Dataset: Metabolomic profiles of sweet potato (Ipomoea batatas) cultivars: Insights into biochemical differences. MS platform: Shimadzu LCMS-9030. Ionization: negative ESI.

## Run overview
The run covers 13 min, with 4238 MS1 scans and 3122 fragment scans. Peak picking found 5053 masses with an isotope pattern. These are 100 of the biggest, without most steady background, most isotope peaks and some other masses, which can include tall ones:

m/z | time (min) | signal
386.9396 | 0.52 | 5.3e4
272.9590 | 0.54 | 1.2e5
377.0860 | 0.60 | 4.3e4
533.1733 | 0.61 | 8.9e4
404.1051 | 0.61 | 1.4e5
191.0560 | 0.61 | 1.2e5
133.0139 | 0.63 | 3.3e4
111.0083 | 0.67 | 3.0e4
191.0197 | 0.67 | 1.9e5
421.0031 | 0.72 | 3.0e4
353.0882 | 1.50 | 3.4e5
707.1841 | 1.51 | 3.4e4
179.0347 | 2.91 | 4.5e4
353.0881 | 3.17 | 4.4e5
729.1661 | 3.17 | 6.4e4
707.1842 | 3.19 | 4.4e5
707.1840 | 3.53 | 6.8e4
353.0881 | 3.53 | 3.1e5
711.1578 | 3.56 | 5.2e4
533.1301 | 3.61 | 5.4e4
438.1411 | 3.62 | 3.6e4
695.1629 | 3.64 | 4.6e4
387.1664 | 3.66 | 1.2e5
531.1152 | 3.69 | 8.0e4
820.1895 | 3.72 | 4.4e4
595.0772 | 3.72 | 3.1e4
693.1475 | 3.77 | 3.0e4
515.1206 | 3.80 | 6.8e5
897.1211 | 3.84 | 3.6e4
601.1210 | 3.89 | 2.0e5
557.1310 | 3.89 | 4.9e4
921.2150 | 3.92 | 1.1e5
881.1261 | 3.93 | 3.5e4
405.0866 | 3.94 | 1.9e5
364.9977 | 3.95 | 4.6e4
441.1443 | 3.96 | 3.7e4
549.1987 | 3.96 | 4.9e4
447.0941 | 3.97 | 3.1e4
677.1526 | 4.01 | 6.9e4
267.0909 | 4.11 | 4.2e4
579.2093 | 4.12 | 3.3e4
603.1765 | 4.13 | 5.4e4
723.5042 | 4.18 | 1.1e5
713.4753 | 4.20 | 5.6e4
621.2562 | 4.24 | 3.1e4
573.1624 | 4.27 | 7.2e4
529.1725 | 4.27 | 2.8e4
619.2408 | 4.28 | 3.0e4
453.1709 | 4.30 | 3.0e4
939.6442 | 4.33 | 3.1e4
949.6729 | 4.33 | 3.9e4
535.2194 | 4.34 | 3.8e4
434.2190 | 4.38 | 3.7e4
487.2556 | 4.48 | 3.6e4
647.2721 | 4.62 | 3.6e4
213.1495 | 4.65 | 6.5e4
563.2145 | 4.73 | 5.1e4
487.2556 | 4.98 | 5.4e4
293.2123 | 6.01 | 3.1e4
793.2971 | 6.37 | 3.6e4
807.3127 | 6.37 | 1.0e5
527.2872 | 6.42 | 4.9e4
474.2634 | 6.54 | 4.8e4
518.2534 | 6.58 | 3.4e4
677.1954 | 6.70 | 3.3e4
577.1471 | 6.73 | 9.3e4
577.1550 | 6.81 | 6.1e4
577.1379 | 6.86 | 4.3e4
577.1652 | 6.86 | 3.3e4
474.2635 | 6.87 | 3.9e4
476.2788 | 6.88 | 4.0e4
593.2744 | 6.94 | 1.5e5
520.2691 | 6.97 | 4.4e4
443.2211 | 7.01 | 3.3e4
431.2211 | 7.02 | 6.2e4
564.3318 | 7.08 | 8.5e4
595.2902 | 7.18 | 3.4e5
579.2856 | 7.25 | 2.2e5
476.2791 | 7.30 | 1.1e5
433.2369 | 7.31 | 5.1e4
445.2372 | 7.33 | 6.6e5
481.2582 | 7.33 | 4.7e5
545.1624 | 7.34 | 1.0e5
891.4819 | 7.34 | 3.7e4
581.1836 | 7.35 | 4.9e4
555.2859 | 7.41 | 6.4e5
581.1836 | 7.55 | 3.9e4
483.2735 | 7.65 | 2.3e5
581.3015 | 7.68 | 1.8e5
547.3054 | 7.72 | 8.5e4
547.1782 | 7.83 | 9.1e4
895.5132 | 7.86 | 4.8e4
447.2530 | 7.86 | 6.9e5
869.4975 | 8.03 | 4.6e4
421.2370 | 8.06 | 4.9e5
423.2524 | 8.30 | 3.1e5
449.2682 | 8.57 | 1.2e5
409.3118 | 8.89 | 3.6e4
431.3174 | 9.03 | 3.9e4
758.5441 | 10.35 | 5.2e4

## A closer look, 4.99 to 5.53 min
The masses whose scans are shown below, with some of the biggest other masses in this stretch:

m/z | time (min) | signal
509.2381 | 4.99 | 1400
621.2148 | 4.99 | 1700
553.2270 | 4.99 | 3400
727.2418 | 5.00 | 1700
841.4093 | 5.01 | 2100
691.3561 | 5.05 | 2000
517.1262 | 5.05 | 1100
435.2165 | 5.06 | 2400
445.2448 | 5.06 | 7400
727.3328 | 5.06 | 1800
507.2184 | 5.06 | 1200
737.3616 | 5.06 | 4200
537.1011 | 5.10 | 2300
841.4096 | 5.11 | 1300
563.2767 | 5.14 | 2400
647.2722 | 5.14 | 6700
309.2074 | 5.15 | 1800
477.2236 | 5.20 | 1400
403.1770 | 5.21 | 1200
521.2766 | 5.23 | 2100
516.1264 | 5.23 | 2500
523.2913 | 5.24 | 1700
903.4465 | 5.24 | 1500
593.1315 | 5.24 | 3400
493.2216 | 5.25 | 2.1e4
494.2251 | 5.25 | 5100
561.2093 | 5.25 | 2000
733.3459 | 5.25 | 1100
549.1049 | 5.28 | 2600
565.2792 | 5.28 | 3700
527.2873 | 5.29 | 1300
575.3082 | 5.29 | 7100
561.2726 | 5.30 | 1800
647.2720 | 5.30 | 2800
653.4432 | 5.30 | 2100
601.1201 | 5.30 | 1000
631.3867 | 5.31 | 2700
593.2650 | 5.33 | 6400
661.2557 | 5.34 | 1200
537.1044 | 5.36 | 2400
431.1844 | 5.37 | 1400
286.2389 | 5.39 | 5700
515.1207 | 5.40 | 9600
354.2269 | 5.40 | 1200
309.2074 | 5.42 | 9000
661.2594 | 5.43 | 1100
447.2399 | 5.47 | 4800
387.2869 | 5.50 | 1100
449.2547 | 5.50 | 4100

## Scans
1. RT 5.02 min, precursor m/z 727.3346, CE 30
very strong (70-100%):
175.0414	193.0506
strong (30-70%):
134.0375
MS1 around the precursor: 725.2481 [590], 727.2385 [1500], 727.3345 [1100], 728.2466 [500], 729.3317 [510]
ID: C39H51O13-; most likely C39H52O13 as [M-H]-. No structure assigned. Class: Steroids and steroid derivatives. The spectrum may be mixed.
Peaks: m/z 134.0375 C8H6O2-• | m/z 193.0506 C10H9O4-

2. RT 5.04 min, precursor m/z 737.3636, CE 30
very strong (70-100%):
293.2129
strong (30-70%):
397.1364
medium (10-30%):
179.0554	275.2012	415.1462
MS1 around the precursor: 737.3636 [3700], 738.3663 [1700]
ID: Candidate ion formulas, none certain: C34H57O17- 0.58. Under C34H57O17-: assigned product ions: 415.1462 C15H27O13-, 397.1364 C15H25O12-, 293.2129 C18H29O3-, 275.2012 C18H27O2-, 179.0554 C6H11O6-.

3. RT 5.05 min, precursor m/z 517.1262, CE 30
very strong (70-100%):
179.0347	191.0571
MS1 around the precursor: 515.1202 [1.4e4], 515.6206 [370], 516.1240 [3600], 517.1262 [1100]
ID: Ion formula C25H23O12-; adduct and structure open. The selected precursor is its M+2 isotope peak.

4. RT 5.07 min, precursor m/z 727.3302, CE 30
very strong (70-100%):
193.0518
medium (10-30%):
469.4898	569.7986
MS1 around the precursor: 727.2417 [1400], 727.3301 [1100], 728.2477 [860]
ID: Best ion formula, uncertain: C39H51O13-. This scan alone may not settle the call. The spectrum may be mixed.

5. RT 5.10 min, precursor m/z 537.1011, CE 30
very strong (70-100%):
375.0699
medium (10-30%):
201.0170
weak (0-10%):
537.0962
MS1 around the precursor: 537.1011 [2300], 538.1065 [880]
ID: Likely 3,4-di-O-caffeoylquinic acid, O=C(C=Cc1ccc(O)c(O)c1)OC1CC(O)(C(=O)O)CC(O)C1OC(=O)C=Cc1ccc(O)c(O)c1 (C25H24O12, [M+Na-2H]-). Class: Organooxygen compounds. This ion alone may not settle the call.
Peaks: m/z 201.0170 C9H6NaO4- | m/z 537.0962 C25H22NaO12- precursor

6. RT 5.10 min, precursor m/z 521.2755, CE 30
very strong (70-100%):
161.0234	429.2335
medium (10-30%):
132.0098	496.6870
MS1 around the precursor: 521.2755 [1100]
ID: Ion formula C28H41O9-; adduct and structure open. This scan alone may not settle the call. Some main peaks are unassigned, so the spectrum may be mixed.

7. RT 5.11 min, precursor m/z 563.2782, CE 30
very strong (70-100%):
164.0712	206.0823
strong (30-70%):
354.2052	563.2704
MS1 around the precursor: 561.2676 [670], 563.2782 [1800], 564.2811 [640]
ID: Best ion formula, uncertain: C32H39N2O7-. This scan alone may not settle the call.
Peaks: m/z 164.0712 C9H10NO2- | m/z 206.0823 C11H12NO3- | m/z 354.2052 C22H28NO3- | m/z 563.2704 C32H39N2O7- precursor

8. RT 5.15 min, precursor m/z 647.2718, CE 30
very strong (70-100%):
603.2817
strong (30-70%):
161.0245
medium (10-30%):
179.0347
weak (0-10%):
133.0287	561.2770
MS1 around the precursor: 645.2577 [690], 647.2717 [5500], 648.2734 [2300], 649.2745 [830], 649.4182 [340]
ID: C33H43O13-; most likely C33H44O13 as [M-H]-. No structure assigned.
Peaks: m/z 133.0287 C8H5O2- | m/z 161.0245 C9H5O3- | m/z 179.0347 C9H7O4- | m/z 603.2817 C32H43O11- (loss of CO2)

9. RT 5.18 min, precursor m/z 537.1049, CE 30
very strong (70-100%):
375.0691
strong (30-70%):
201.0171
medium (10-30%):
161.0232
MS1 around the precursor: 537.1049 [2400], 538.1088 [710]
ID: Tentatively 3,4-di-O-caffeoylquinic acid, O=C(C=Cc1ccc(O)c(O)c1)OC1CC(O)(C(=O)O)CC(O)C1OC(=O)C=Cc1ccc(O)c(O)c1 (C25H24O12, [M+Na-2H]-). This ion alone may not settle the call.
Peaks: m/z 161.0232 C9H5O3- | m/z 201.0171 C9H6NaO4- | m/z 375.0691 C16H16NaO9-

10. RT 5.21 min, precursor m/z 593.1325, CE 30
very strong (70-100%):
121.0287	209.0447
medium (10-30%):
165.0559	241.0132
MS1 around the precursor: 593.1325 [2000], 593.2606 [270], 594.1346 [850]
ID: C30H25O13-; most likely C30H26O13 as [M-H]-. No structure assigned. This scan alone may not settle the call.
Peaks: m/z 121.0287 C7H5O2- | m/z 165.0559 C9H9O3- | m/z 209.0447 C10H9O5-
Chance of each structure for C30H26O13 [M-H]-: O=C(O)c1ccc(C(=O)OCCOC(=O)c2ccc(C(=O)OCCOC(=O)c3ccc(C(=O)OCCO)cc3)cc2)cc1, p=0.24 | something else, p=0.76

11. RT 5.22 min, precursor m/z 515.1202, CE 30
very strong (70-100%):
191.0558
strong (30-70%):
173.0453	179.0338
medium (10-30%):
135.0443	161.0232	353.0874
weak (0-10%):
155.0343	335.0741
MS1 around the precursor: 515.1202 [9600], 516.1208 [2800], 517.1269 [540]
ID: [M-H]-, C25H24O12, O=C(C=Cc1ccc(O)c(O)c1)OC1CC(O)(C(=O)O)CC(O)C1OC(=O)C=Cc1ccc(O)c(O)c1, 3,4-di-O-caffeoylquinic acid [level 2] Alternative with the same formula: Isochlorogenic acid A (O=C(C=Cc1ccc(O)c(O)c1)OC1CC(O)(C(=O)O)CC(OC(=O)C=Cc2ccc(O)c(O)c2)C1O). Class: Organooxygen compounds.
Peaks: m/z 135.0443 C8H7O2- | m/z 155.0343 C7H7O4- | m/z 161.0232 C9H5O3- | m/z 173.0453 C7H9O5- | m/z 179.0338 C9H7O4- | m/z 191.0558 C7H11O6- | m/z 353.0874 C16H17O9-

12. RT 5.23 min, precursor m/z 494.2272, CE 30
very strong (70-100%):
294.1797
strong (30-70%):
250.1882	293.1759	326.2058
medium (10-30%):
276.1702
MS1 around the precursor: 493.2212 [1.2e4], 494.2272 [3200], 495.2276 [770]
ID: Best ion formula, uncertain: C25H31F3N3O4-. This scan alone may not settle the call.
Peaks: m/z 293.1759 C17H25O4-

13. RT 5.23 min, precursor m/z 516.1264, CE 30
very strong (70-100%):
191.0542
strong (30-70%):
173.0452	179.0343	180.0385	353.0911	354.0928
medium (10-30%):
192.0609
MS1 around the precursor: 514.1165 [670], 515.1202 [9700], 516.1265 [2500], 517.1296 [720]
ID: Ion formula C25H23O12-; adduct and structure open. The selected precursor is its M+1 isotope peak.

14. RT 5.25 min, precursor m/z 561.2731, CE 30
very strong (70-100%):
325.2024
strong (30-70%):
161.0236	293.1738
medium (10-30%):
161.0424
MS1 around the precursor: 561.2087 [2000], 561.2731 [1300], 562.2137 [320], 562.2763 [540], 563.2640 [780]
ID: Best ion formula, uncertain: C30H41O10-. This scan alone may not settle the call. The spectrum may be mixed.
Peaks: m/z 161.0236 C9H5O3- | m/z 293.1738 C17H25O4- | m/z 325.2024 C18H29O5-

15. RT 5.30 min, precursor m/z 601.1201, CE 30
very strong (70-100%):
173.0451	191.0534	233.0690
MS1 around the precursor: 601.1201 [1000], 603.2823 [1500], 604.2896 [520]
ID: Ion formula C28H25O15-; adduct and structure open. This scan alone may not settle the call.

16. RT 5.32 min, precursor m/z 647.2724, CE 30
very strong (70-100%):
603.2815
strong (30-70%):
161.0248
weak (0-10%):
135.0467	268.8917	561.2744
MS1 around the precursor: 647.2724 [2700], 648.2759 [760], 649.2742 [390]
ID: C33H43O13-; most likely C33H44O13 as [M-H]-. No structure assigned.
Peaks: m/z 161.0248 C9H5O3- | m/z 603.2815 C32H43O11- (loss of CO2)

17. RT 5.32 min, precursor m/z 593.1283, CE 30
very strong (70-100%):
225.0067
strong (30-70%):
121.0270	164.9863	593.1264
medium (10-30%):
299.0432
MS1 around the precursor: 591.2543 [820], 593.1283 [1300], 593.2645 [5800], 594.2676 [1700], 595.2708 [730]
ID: Best ion formula, uncertain: C30H25O13-. This scan alone may not settle the call. The spectrum may be mixed.

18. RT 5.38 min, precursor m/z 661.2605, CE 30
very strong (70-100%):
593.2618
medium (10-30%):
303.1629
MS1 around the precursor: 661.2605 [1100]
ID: C31H36F7N4O4-; most likely C30H35F7N4O2 as [M+HCOO]-. No structure assigned. This scan alone may not settle the call.
Peaks: m/z 593.2618 C29H36F7N2O3- (loss of C2N2O)
Chance of each structure for C30H35F7N4O2 [M+HCOO]-: Casopitant, CC(=O)N1CCN(C2CCN(C(=O)N(C)C(C)c3cc(C(F)(F)F)cc(C(F)(F)F)c3)C(c3ccc(F)cc3C)C2)CC1, p=0.35 | something else, p=0.65

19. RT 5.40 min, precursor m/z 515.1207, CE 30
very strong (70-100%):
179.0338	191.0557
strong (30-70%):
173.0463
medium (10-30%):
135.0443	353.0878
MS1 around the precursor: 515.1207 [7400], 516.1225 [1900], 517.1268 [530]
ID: Likely 3,4-di-O-caffeoylquinic acid, O=C(C=Cc1ccc(O)c(O)c1)OC1CC(O)(C(=O)O)CC(O)C1OC(=O)C=Cc1ccc(O)c(O)c1 (C25H24O12, [M-H]-). Class: Organooxygen compounds.
Peaks: m/z 135.0443 C8H7O2- from *C=Cc1ccc(O)c(O)c1 | m/z 179.0338 C9H7O4- caffeate | m/z 191.0557 C7H11O6- quinate | m/z 353.0878 C16H17O9-
Chance of each structure for C25H24O12 [M-H]-: 3,4-di-O-caffeoylquinic acid, O=C(C=Cc1ccc(O)c(O)c1)OC1CC(O)(C(=O)O)CC(O)C1OC(=O)C=Cc1ccc(O)c(O)c1, p=0.70 | Isochlorogenic acid A, O=C(C=Cc1ccc(O)c(O)c1)OC1CC(O)(C(=O)O)CC(OC(=O)C=Cc2ccc(O)c(O)c2)C1O, p=0.05 | something else, p=0.25

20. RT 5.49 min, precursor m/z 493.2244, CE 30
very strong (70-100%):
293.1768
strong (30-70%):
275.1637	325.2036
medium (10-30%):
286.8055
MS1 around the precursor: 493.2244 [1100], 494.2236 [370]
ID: Best ion formula, uncertain: C29H33O7-.
Peaks: m/z 275.1637 C17H23O3- | m/z 293.1768 C17H25O4-

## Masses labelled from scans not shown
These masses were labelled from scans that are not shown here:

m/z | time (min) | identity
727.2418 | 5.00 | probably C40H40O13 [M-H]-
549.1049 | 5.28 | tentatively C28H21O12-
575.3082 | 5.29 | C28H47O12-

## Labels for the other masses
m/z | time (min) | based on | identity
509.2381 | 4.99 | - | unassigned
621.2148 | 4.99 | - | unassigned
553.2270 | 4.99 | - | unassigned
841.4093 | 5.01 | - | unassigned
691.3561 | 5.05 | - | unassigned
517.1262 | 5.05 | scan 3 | perhaps an isotope peak of C25H23O12-
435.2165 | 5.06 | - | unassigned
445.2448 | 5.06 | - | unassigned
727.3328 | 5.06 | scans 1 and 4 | probably C39H52O13 [M-H]- (the spectrum may be mixed)
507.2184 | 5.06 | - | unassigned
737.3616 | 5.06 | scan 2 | unassigned
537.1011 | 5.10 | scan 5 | likely 3,4-di-O-caffeoylquinic acid, C25H24O12 [M+Na-2H]-
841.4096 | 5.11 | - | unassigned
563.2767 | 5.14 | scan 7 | tentatively C32H39N2O7-
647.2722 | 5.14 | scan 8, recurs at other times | probably C33H44O13 [M-H]- (perhaps background, or a peak's tail)
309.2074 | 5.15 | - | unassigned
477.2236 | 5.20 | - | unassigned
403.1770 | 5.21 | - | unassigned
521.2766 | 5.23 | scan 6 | probably C28H41O9- (the spectrum may be mixed)
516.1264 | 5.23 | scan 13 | perhaps an isotope peak of C25H23O12-
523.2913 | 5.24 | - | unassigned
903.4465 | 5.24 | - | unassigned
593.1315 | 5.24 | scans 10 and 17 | probably C30H26O13 [M-H]-
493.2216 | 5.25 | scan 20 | tentatively C29H33O7-
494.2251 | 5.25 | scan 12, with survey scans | probably an isotope peak of 493.2216, and not the ion that its scan alone suggests
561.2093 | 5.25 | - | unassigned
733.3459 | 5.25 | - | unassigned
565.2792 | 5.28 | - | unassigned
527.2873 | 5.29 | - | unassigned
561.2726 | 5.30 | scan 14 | tentatively C30H41O10- (the spectrum may be mixed)
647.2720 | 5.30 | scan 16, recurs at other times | probably C33H44O13 [M-H]- (perhaps background, or a peak's tail)
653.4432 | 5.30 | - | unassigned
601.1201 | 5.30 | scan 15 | probably C28H25O15-
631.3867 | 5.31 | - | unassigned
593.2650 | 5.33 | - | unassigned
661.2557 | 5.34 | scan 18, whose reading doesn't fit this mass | unassigned
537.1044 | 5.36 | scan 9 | tentatively 3,4-di-O-caffeoylquinic acid, C25H24O12 [M+Na-2H]-
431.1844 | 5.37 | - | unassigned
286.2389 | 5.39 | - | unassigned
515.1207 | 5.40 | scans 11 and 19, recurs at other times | putatively 3,4-di-O-caffeoylquinic acid or an isomer, C25H24O12 [M-H]- (perhaps background, or a peak's tail)
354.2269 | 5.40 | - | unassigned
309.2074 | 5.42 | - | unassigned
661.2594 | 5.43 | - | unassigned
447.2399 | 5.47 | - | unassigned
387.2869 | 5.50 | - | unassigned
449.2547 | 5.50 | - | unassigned